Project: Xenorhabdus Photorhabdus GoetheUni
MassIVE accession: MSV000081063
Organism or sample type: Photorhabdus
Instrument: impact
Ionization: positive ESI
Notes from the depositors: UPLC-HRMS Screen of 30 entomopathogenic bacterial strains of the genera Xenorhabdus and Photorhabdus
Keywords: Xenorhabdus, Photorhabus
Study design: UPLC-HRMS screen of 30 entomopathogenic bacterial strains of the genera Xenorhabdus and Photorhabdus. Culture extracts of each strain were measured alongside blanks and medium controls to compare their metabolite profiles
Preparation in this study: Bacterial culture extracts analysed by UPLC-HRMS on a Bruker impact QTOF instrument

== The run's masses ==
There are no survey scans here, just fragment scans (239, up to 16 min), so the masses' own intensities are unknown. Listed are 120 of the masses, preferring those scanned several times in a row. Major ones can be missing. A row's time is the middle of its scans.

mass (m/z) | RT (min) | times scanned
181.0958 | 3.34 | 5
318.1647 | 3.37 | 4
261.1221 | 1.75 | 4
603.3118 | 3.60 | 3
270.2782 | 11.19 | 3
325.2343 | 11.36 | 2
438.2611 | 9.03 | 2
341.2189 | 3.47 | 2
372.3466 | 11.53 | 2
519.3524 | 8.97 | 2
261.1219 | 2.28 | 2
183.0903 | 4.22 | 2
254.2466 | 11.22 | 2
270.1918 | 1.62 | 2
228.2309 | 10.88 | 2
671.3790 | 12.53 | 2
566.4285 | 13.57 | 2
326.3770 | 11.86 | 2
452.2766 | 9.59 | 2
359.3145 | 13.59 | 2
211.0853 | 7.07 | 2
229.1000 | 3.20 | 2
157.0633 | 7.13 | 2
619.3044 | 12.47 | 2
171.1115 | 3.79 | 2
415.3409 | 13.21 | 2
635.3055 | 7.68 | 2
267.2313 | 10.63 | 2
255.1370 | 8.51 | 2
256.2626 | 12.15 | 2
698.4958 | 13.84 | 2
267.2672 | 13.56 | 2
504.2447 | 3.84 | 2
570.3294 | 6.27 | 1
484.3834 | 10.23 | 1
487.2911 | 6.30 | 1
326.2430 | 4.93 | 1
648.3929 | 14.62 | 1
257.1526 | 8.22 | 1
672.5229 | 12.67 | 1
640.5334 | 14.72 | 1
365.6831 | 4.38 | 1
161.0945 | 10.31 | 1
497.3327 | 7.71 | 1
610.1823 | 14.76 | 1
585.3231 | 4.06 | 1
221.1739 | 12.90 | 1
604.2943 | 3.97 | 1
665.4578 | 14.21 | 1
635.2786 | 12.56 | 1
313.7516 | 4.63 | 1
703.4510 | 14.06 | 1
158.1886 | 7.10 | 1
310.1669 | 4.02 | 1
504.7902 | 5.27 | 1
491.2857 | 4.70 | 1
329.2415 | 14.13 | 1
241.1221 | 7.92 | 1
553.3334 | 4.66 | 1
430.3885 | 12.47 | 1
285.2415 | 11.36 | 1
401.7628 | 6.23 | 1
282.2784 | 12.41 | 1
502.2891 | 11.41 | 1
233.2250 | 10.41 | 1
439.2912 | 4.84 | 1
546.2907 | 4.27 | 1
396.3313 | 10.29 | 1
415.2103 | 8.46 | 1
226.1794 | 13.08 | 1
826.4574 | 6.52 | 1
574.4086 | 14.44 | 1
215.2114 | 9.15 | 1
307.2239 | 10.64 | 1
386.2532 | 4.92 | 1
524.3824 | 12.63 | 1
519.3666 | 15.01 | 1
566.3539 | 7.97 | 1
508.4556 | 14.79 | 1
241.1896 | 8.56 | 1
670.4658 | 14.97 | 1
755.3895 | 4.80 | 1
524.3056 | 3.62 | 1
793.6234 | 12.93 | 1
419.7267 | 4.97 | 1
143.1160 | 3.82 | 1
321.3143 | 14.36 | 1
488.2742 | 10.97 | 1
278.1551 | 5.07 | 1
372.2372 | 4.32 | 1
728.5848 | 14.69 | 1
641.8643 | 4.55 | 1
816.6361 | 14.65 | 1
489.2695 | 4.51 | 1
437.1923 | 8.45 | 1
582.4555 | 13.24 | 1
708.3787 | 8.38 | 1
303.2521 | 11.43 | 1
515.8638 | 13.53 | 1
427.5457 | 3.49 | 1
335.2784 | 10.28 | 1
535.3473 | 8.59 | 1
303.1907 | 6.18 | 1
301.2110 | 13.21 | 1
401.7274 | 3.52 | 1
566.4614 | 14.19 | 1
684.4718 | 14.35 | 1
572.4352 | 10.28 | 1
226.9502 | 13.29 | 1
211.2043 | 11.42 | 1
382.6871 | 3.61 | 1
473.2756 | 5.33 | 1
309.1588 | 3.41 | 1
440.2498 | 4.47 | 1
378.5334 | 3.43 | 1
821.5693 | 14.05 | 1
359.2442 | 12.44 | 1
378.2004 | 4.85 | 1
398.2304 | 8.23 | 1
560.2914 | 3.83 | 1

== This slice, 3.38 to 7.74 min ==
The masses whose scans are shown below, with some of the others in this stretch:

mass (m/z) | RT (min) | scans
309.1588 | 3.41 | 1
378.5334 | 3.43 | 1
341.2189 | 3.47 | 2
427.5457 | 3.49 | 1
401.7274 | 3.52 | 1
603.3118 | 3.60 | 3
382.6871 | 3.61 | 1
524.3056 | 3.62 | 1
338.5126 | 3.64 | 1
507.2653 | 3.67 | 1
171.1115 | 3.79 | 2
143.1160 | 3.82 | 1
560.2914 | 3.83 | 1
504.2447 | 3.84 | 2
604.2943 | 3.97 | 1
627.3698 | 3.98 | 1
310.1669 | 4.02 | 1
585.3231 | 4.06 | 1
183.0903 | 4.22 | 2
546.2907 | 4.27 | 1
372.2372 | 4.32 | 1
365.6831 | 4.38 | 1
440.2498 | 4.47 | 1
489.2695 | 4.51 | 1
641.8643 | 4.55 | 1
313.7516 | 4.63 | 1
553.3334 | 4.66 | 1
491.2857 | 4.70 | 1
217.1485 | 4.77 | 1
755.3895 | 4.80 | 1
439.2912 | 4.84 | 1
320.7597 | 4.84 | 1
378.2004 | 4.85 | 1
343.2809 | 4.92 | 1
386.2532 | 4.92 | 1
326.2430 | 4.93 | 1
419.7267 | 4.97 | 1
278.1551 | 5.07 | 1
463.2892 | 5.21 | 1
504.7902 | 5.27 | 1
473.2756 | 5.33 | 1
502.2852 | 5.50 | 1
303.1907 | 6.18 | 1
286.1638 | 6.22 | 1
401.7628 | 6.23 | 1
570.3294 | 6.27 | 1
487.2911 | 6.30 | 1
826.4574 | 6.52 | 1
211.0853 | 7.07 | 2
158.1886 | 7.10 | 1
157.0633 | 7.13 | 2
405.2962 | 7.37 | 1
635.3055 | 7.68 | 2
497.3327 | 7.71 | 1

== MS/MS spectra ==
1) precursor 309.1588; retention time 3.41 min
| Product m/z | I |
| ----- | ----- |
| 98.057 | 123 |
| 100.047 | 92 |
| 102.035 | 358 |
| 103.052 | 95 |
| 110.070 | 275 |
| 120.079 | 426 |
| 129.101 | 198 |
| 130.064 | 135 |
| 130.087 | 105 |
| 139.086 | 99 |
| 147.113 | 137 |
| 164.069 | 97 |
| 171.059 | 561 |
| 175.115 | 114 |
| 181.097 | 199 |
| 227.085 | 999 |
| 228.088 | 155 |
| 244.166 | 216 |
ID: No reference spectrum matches. Formula: undetermined. Small ions: 130.087 C6H12NO2+.

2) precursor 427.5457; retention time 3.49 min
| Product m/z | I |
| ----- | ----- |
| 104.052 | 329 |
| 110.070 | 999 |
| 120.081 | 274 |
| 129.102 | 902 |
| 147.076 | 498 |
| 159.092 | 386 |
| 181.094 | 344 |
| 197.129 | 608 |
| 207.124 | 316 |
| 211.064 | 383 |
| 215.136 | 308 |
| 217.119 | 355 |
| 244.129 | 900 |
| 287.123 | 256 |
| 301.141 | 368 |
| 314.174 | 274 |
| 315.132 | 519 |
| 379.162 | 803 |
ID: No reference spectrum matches. Formula: undetermined. Small ions: 129.102 C6H13N2O+.

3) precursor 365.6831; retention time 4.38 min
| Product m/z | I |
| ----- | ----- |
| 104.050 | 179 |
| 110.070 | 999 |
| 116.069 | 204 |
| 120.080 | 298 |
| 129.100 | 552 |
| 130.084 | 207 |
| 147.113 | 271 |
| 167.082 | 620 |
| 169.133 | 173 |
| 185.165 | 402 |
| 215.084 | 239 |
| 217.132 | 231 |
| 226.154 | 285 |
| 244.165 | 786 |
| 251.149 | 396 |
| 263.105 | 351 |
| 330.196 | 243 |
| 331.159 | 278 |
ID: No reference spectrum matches. Formula: undetermined. Small ions: 116.069 C5H10NO2+.

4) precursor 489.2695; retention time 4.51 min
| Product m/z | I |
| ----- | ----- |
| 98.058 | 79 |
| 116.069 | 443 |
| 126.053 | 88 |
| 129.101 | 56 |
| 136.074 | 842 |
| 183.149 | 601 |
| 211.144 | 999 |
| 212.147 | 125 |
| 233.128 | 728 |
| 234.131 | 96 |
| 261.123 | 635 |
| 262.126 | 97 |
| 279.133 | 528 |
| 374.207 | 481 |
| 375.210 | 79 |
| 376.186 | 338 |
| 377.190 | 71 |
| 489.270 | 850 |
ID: Tentatively CC(C)CC(N)C(=O)N1CCCC1C(=O)NC(Cc1ccc(O)cc1)C(=O)N1CCCC1C(=O)O or a related isomer (C25H36N4O6, [M+H]+). Estimated probability 0.53.
Ranked candidates for C25H36N4O6 [M+H]+:
- CC(C)CC(N)C(=O)N1CCCC1C(=O)NC(Cc1ccc(O)cc1)C(=O)N1CCCC1C(=O)O (34%)
- CCC(C)C(N)C(=O)N1CCCC1C(=O)NC(Cc1ccc(O)cc1)C(=O)N1CCCC1C(=O)O (in silico) (6%)
- not listed (60%)
Peaks:
- m/z 98.058 C5H8NO+
- m/z 116.069 C5H10NO2+
- m/z 126.053 C6H8NO2+
- m/z 129.101 C6H13N2O+
- m/z 136.074 C8H10NO+
- m/z 183.149 C10H19N2O+
- m/z 489.270 C25H37N4O6+ precursor

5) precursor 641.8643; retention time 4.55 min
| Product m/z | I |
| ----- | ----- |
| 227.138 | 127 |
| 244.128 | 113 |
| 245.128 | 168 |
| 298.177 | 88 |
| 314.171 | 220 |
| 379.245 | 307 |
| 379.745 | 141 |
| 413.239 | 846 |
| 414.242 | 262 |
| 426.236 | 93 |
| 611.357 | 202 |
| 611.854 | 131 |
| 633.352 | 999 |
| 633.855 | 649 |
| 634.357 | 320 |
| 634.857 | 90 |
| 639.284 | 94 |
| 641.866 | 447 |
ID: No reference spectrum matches. Formula: undetermined. Losses from the precursor: CH2O to 611.854.

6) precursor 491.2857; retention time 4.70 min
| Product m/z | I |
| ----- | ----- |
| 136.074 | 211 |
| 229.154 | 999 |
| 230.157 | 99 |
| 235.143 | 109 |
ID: The ion is C25H39N4O6+. Estimated probability 0.99.
Peaks:
- m/z 136.074 C8H10NO+

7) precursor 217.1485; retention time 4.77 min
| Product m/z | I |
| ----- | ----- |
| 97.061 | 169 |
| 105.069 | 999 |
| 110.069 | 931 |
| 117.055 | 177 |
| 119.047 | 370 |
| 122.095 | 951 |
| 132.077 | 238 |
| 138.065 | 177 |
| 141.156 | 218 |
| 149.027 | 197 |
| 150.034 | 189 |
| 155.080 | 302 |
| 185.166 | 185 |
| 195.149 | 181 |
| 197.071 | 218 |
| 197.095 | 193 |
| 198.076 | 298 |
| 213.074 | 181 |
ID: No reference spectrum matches. Formula: undetermined.

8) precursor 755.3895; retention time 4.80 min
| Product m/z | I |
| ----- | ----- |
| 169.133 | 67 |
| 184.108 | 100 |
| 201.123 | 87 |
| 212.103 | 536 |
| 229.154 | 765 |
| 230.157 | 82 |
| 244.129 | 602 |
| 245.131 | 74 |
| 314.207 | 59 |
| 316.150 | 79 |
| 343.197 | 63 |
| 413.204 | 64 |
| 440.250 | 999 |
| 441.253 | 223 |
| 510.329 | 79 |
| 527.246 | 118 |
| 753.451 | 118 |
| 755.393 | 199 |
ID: C33H55N8O12+; most likely C33H54N8O12 as [M+H]+. No structure assigned. Estimated probability 0.96.
Peaks:
- m/z 169.133 C9H17N2O+
- m/z 201.123 C9H17N2O3+
- m/z 755.393 C33H55N8O12+ precursor

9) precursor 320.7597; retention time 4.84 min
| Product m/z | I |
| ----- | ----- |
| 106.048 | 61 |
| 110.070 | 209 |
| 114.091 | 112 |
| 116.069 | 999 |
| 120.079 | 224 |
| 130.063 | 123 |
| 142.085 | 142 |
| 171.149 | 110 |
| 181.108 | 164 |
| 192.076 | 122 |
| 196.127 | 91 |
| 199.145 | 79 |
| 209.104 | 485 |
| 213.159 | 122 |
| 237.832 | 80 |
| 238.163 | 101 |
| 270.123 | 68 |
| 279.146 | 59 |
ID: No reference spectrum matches. Formula: undetermined. Small ions: 116.069 C5H10NO2+, 106.048 C3H8NO3+.

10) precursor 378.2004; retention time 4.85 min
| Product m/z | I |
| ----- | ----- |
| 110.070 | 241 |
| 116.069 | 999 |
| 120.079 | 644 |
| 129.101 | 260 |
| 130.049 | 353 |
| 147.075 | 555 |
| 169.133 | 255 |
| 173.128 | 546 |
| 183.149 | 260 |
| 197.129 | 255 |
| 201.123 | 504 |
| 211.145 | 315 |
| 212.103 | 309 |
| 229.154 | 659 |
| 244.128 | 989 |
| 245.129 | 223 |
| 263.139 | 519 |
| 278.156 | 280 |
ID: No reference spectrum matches. Formula: undetermined. Small ions: 116.069 C5H10NO2+.

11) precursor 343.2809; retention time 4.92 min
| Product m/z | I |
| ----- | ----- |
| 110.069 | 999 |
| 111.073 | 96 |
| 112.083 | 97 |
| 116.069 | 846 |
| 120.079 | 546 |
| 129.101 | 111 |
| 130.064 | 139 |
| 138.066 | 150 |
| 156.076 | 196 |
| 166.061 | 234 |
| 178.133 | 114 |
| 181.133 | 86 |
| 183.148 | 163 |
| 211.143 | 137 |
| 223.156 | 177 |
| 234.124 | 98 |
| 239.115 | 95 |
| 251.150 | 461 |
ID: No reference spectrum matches. Formula: undetermined. Small ions: 116.069 C5H10NO2+.

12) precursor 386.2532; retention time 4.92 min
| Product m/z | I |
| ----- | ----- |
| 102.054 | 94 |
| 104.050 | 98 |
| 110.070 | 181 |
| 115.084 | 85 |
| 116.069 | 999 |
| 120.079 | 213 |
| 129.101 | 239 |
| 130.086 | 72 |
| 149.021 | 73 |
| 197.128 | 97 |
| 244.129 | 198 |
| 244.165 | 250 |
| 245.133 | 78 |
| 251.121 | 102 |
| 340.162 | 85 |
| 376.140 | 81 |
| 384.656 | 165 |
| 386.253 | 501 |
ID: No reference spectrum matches. Formula: undetermined. Small ions: 116.069 C5H10NO2+, 115.084 C5H11N2O+, 102.054 C4H8NO2+.

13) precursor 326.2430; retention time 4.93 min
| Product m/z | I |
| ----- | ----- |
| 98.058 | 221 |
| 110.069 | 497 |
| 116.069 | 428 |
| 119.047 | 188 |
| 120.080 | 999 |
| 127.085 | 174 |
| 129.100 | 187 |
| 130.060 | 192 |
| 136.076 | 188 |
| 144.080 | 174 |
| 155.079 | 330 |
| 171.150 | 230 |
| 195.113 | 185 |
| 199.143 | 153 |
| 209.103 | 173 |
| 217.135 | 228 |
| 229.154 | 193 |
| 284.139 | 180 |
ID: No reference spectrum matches. Formula candidates: C17H32N3O3+ 0.23. Small ions: 116.069 C5H10NO2+.

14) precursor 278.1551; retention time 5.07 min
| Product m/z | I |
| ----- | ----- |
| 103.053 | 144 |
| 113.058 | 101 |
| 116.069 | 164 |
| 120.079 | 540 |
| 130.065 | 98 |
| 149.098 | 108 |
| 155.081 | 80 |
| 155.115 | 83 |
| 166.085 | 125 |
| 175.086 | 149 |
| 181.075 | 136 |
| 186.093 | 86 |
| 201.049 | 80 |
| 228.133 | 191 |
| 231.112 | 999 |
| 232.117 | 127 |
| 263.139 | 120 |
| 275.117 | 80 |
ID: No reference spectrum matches. Formula: undetermined. Small ions: 116.069 C5H10NO2+.

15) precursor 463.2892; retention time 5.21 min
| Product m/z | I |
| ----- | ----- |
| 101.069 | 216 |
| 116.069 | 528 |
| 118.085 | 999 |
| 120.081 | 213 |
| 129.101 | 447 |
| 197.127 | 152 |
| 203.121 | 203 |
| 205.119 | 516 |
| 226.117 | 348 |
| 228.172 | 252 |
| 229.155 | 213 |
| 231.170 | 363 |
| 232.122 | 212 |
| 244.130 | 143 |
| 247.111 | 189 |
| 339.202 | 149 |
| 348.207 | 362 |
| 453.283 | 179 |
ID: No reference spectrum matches. Formula: undetermined. Small ions: 118.085 C5H12NO2+, 116.069 C5H10NO2+, 101.069 C4H9N2O+.

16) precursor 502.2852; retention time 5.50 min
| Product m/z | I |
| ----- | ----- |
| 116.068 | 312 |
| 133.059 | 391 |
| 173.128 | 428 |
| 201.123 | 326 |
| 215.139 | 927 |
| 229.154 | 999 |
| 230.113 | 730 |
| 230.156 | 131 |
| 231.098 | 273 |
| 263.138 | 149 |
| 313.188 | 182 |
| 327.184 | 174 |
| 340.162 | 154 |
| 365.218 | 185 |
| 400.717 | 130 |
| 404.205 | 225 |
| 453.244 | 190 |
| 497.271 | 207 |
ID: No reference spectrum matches. Formula: undetermined. Small ions: 116.068 C5H10NO2+.

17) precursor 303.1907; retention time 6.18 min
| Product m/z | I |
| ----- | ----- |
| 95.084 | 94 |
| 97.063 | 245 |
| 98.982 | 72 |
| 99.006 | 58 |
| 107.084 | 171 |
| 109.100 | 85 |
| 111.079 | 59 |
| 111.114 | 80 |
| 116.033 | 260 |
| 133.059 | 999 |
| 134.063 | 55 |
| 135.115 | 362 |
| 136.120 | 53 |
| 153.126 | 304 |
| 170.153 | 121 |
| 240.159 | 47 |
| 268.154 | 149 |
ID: C14H27N2O5+; most likely C14H26N2O5 as [M+H]+. No structure assigned. Estimated probability 0.99. Likely class: Carboxylic acids and derivatives.
Peaks:
- m/z 95.084 C7H11+
- m/z 97.063 C6H9O+
- m/z 99.006 C4H3O3+
- m/z 107.084 C8H11+
- m/z 109.100 C8H13+
- m/z 111.079 C7H11O+
- m/z 111.114 C8H15+
- m/z 116.033 C4H6NO3+
- m/z 133.059 C4H9N2O3+
- m/z 135.115 C10H15+
- m/z 153.126 C10H17O+
- m/z 170.153 C10H20NO+
- m/z 240.159 C13H22NO3+ (CH5NO2 lost)
- m/z 268.154 C14H22NO4+ (H2O + NH3 lost)

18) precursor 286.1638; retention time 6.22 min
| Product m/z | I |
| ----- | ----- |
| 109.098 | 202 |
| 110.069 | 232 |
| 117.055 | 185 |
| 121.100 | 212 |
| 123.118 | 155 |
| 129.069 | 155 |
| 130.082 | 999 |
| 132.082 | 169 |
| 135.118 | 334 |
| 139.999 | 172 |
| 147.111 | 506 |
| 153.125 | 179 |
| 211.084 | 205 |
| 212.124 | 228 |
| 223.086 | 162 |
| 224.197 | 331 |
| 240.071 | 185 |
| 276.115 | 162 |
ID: The ion is C14H24NO5+. Another ion of the same compound would help confirm this.

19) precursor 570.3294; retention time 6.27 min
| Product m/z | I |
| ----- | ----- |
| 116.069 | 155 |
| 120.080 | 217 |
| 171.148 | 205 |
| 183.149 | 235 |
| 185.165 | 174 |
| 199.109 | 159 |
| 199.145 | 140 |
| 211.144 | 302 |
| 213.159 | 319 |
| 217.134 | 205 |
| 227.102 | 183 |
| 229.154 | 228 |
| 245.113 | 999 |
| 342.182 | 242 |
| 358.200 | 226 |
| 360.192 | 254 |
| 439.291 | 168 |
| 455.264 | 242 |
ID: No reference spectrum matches. Formula: undetermined. Small ions: 116.069 C5H10NO2+.

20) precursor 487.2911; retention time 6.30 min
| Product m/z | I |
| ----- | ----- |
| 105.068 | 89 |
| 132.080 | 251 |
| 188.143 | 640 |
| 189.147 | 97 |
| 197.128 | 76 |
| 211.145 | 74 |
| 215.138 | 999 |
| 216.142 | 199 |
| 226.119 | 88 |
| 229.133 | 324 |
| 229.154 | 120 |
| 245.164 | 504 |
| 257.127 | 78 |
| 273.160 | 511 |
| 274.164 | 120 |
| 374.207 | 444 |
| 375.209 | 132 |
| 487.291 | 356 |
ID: C26H39N4O5+; most likely C26H38N4O5 as [M+H]+. No structure assigned. Estimated probability 0.76.
Peaks:
- m/z 105.068 C8H9+
- m/z 132.080 C9H10N+
- m/z 188.143 C13H18N+
- m/z 211.145 C16H19+
- m/z 215.138 C10H19N2O3+
- m/z 226.119 C15H16NO+
- m/z 229.133 C14H17N2O+
- m/z 229.154 C11H21N2O3+
- m/z 245.164 C15H21N2O+
- m/z 273.160 C16H21N2O2+
- m/z 487.291 C26H39N4O5+ precursor

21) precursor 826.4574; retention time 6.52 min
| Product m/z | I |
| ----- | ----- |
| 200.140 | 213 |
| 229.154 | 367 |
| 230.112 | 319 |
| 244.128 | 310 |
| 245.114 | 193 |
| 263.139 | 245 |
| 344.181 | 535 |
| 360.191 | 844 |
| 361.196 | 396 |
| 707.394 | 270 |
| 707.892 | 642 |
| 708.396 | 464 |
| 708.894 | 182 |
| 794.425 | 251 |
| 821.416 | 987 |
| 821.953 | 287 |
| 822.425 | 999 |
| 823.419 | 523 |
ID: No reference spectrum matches. Formula: undetermined. Losses from the precursor: CH4O to 794.425.

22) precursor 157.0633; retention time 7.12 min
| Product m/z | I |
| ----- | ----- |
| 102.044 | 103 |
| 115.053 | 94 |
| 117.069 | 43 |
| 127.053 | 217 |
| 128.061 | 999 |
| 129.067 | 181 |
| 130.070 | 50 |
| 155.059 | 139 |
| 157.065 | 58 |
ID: The ion is C11H9O+. Estimated probability 1.00.
Peaks:
- m/z 115.053 C9H7+ (C2H2O lost)
- m/z 127.053 C10H7+ (CH2O lost)
- m/z 129.067 C10H9+ (CO lost)

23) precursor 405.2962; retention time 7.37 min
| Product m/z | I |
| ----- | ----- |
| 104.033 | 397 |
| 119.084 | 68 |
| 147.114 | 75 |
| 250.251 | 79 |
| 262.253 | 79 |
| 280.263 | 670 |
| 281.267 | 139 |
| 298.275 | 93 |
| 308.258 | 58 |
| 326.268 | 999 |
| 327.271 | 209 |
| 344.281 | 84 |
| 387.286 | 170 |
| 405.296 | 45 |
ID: C20H41N2O6+; most likely C20H40N2O6 as [M+H]+. No structure assigned. Estimated probability 0.75.
Peaks:
- m/z 104.033 C3H6NO3+
- m/z 119.084 C9H11+
- m/z 147.114 C11H15+
- m/z 250.251 C17H32N+
- m/z 262.253 C18H32N+
- m/z 280.263 C18H34NO+
- m/z 308.258 C19H34NO2+
- m/z 326.268 C19H36NO3+ (CH5NO3 lost)
- m/z 387.286 C20H39N2O5+ (H2O lost)
- m/z 405.296 C20H41N2O6+ precursor

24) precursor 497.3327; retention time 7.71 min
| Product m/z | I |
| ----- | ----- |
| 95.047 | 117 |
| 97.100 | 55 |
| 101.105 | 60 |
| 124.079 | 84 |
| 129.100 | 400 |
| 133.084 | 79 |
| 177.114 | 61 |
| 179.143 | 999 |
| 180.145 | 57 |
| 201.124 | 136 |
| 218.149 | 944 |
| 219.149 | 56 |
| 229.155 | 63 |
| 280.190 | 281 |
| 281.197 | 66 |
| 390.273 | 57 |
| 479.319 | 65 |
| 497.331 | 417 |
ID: Tentatively Luminmycin C, CCCCCCCC=CC=CC(=O)NC(C(=O)NC(CCCCN)C(=O)NC(C)C(=O)O)C(C)O or a related isomer (C25H44N4O6, [M+H]+). Estimated probability 0.51. Likely class: Carboxylic acids and derivatives.
Ranked candidates for C25H44N4O6 [M+H]+:
- Luminmycin C, CCCCCCCC=CC=CC(=O)NC(C(=O)NC(CCCCN)C(=O)NC(C)C(=O)O)C(C)O (41%)
- not listed (59%)
Peaks:
- m/z 97.100 C7H13+
- m/z 101.105 C5H13N2+
- m/z 129.100 C6H13N2O+
- m/z 179.143 C12H19O+
- m/z 219.149 C13H19N2O+
- m/z 229.155 C16H21O+
- m/z 280.190 C16H26NO3+
- m/z 281.197 C14H25N4O2+
- m/z 390.273 C22H36N3O3+
- m/z 479.319 C25H43N4O5+ (H2O lost)
- m/z 497.331 C25H45N4O6+ precursor

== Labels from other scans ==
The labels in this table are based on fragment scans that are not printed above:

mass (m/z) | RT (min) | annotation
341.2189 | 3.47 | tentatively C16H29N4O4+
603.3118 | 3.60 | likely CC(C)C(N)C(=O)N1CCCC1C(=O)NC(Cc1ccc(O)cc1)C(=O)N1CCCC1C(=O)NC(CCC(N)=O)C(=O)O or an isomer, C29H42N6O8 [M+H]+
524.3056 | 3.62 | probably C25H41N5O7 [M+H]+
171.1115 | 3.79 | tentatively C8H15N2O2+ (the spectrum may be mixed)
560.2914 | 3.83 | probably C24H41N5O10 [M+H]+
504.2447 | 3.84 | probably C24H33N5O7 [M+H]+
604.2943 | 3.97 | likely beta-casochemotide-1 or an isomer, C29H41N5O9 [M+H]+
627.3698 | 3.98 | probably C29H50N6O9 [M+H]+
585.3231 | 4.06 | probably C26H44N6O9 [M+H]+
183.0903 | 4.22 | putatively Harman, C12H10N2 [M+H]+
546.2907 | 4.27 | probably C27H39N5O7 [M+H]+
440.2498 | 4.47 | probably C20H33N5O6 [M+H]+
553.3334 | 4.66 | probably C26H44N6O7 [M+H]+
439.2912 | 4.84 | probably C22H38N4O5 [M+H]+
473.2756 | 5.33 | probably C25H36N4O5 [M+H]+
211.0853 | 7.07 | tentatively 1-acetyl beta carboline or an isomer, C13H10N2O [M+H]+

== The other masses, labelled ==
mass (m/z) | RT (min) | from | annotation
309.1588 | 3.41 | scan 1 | unknown
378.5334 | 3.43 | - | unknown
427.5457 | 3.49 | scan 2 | unknown
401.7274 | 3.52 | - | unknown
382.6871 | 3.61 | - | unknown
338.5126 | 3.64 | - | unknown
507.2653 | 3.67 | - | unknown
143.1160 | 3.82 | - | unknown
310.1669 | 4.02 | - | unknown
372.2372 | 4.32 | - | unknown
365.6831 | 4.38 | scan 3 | unknown
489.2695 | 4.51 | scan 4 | tentatively CC(C)CC(N)C(=O)N1CCCC1C(=O)NC(Cc1ccc(O)cc1)C(=O)N1CCCC1C(=O)O or an isomer, C25H36N4O6 [M+H]+
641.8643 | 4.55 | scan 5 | unknown
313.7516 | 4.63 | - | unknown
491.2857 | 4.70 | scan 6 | C25H39N4O6+
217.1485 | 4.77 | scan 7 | unknown
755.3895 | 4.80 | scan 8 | probably C33H54N8O12 [M+H]+
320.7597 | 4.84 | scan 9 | unknown
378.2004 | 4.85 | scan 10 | unknown
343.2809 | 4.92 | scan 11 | unknown
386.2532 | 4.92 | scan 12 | unknown
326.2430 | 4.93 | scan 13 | unknown
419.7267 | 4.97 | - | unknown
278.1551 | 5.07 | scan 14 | unknown
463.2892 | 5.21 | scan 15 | unknown
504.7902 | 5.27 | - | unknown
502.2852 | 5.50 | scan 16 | unknown
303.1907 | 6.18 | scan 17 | probably C14H26N2O5 [M+H]+
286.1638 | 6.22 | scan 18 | probably C14H24NO5+
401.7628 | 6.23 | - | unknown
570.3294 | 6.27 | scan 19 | unknown
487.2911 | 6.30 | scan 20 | probably C26H38N4O5 [M+H]+
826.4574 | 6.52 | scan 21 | unknown
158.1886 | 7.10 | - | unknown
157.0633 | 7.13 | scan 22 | C11H9O+
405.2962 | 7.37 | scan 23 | probably C20H40N2O6 [M+H]+
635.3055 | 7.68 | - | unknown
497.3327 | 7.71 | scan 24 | tentatively Luminmycin C or an isomer, C25H44N4O6 [M+H]+